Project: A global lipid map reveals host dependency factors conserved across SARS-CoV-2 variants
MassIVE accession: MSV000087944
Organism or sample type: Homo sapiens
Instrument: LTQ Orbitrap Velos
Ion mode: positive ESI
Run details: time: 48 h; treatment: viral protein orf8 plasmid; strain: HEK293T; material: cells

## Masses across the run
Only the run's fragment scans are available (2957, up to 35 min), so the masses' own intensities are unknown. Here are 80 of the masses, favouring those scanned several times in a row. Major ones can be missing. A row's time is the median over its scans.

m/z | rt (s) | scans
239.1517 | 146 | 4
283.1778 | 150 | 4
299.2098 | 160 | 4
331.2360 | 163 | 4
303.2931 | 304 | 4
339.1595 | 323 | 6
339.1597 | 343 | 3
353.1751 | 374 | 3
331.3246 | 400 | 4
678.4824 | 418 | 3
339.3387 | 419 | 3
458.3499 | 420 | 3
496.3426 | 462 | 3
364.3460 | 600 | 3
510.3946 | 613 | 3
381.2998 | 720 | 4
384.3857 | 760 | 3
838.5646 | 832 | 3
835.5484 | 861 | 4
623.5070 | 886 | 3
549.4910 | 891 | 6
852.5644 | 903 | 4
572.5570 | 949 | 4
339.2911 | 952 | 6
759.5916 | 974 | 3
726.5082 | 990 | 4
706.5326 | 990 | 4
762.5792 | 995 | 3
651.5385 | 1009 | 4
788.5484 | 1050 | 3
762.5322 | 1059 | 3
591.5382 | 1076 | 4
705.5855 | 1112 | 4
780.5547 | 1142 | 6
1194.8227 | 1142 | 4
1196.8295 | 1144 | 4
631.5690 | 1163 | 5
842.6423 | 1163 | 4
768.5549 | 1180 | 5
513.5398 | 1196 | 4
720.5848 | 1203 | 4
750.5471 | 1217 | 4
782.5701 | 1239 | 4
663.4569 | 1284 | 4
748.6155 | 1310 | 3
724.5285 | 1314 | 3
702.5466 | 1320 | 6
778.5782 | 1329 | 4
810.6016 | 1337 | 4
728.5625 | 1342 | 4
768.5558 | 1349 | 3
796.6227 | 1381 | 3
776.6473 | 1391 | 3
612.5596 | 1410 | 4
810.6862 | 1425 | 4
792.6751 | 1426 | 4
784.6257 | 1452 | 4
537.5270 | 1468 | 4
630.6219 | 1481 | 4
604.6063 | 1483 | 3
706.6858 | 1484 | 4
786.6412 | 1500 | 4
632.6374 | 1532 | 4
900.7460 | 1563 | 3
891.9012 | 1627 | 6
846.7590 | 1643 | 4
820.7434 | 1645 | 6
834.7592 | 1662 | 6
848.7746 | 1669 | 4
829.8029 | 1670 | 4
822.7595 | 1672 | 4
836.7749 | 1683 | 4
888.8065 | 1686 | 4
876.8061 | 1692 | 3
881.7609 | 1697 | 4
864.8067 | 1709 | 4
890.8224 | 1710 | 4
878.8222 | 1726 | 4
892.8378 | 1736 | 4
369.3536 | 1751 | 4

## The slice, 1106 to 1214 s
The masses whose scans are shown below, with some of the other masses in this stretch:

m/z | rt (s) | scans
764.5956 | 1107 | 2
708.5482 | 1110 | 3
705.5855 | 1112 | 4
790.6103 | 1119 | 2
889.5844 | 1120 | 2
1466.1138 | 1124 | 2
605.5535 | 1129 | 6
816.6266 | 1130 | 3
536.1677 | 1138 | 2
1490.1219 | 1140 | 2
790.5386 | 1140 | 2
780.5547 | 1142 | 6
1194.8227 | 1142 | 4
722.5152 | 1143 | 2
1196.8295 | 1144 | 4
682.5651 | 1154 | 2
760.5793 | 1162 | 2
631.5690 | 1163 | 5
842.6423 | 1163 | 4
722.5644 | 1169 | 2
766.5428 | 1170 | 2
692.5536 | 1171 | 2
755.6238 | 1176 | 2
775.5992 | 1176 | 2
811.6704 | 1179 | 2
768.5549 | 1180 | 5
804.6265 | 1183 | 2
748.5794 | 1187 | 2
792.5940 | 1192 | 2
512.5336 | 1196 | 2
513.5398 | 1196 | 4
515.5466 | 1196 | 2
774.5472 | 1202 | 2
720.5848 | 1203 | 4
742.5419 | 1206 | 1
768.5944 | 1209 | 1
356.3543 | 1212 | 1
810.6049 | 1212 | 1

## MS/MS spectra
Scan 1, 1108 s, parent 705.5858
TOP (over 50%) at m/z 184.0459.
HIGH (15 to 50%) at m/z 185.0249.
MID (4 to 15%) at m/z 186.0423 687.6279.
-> Tentative composition C47H77O4+. This scan alone may not settle the call. Much of the strong signal is not assigned to this ion.

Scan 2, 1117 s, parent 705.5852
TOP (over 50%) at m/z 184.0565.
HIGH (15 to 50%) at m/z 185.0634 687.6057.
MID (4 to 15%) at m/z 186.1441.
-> Tentative composition C47H77O4+. This scan alone may not settle the call. Much of the strong signal is not assigned to this ion.

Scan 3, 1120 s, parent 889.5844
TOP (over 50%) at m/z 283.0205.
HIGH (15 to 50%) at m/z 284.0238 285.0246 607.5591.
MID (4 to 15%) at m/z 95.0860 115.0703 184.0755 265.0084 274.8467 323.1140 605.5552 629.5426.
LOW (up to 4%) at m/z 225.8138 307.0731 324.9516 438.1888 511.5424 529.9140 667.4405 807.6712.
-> Tentative composition C47H86O13P+. This scan alone may not settle the call.

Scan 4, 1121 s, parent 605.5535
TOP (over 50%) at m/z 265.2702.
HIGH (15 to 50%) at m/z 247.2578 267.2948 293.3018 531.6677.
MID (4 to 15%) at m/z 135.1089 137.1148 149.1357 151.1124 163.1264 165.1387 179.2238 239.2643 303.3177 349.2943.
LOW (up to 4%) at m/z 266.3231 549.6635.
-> Tentative composition C39H73O4+. Much of the strong signal is not assigned to this ion.

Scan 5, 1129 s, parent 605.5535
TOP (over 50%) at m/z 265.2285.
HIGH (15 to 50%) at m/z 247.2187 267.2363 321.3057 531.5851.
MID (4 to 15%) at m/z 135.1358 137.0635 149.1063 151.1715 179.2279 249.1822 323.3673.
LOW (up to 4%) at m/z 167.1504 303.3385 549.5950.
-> Tentative composition C39H73O4+. This scan alone may not settle the call. Much of the strong signal is not assigned to this ion.

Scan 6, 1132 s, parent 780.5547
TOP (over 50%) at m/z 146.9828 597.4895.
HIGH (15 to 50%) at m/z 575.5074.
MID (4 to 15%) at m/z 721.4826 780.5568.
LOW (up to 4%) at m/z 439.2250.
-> Likely formula C42H80NO8P ([M+Na]+, ion C42H80NNaO8P+). Estimated probability 0.83. Likely class: Glycerophospholipids.
Peak formulas, by exact mass: 146.9828 C2H5NaO4P+ | 575.5074 C37H67O4+ | 721.4826 C39H71NaO8P+ (C3H9N lost) | 780.5568 precursor

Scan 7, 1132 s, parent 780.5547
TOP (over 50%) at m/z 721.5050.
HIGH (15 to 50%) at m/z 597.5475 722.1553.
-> Tentative composition C42H80NNaO8P+. Estimated probability 0.54.
Peak formulas, by exact mass: 597.5475 C37H73O5+ | 721.5050 C39H73NNaO7P+•

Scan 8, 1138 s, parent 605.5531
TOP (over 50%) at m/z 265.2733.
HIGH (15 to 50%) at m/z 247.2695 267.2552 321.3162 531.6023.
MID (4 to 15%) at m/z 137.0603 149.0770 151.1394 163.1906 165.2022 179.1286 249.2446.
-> Tentative composition C39H73O4+. This scan alone may not settle the call. Much of the strong signal is not assigned to this ion.

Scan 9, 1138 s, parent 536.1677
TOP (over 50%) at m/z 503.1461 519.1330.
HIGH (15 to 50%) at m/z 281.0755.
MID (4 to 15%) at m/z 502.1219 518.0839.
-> Likely siloxane background ion. This scan alone may not settle the call. Estimated probability 0.93.

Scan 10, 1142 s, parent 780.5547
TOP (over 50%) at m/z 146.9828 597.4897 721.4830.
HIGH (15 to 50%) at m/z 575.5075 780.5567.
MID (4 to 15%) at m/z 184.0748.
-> Likely formula C42H80NO8P ([M+Na]+, ion C42H80NNaO8P+). Estimated probability 0.83. Likely class: Glycerophospholipids.
Peak formulas, by exact mass: 146.9828 C2H5NaO4P+ | 575.5075 C37H67O4+ | 721.4830 C39H71NaO8P+ (C3H9N lost) | 780.5567 precursor

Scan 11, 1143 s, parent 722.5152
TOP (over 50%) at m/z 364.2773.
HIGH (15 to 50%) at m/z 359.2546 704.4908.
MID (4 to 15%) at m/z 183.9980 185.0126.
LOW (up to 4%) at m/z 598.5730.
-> Tentative composition C41H73NO7P+. This scan alone may not settle the call. Estimated probability 0.81.
Peak formulas, by exact mass: 364.2773 C26H36O+•

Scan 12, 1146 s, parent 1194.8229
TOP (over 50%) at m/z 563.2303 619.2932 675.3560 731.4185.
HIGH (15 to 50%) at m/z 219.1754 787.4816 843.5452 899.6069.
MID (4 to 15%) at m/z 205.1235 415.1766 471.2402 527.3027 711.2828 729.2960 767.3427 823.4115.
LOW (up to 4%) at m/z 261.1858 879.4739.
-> Tentative composition C73H112NO12+. Estimated probability 0.35.
Peak formulas, by exact mass: 205.1235 C13H17O2+ | 219.1754 C15H23O+ | 415.1766 C23H27O7+ | 471.2402 C27H35O7+ | 675.3560 C40H51O9+ | 729.2960 C41H45O12+ | 731.4185 C44H59O9+ | 787.4816 C48H67O9+ | 843.5452 C52H75O9+ | 899.6069 C56H83O9+

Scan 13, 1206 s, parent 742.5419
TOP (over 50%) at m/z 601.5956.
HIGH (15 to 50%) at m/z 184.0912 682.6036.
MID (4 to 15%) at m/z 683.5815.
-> Tentative composition C41H77NO8P+. This scan alone may not settle the call. Much of the strong signal is not assigned to this ion.

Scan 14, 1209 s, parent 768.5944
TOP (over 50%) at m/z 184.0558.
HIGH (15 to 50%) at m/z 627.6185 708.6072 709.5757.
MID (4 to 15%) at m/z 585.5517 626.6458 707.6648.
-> Tentative composition C44H83NO7P+.

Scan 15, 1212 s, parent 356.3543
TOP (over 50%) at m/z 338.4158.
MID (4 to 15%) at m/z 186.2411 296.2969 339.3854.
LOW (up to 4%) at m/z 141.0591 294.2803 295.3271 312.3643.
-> Ion formula C22H46NO2+; adduct and structure open. Much of the strong signal is not assigned to this ion.

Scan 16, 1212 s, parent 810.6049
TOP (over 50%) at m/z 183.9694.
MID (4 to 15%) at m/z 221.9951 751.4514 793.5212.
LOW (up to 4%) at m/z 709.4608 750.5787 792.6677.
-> Tentative composition C46H85NO8P+. Much of the strong signal is not assigned to this ion.

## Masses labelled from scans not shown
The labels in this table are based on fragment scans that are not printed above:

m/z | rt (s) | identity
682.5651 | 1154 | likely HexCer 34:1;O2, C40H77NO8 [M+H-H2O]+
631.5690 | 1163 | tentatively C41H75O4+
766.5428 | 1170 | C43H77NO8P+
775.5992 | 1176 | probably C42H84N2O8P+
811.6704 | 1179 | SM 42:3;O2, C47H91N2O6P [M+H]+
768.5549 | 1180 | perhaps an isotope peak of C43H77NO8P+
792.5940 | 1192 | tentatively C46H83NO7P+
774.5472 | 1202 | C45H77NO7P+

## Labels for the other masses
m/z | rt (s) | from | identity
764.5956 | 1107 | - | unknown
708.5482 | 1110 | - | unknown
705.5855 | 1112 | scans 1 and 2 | tentatively C47H77O4+ (the spectrum may be mixed)
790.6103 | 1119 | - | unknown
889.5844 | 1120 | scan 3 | tentatively C47H86O13P+
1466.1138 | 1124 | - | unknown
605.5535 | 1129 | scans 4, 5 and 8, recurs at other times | tentatively C39H73O4+ (the spectrum may be mixed) (perhaps background, or a peak's tail)
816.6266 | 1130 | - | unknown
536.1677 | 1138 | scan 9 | probably a siloxane background ion
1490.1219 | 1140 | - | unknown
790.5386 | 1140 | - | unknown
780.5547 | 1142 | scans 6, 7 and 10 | probably C42H80NO8P [M+Na]+
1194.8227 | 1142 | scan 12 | tentatively C73H112NO12+
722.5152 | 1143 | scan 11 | tentatively C41H73NO7P+
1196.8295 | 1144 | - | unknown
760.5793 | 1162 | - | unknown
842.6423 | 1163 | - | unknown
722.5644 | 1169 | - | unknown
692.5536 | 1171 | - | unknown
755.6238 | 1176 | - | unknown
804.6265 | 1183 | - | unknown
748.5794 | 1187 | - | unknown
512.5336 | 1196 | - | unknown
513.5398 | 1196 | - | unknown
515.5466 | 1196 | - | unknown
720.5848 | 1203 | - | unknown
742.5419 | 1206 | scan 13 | tentatively C41H77NO8P+ (the spectrum may be mixed)
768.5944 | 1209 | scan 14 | tentatively C44H83NO7P+
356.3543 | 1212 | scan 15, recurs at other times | probably C22H46NO2+ (the spectrum may be mixed) (perhaps background, or a peak's tail)
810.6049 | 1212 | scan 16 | tentatively C46H85NO8P+ (the spectrum may be mixed)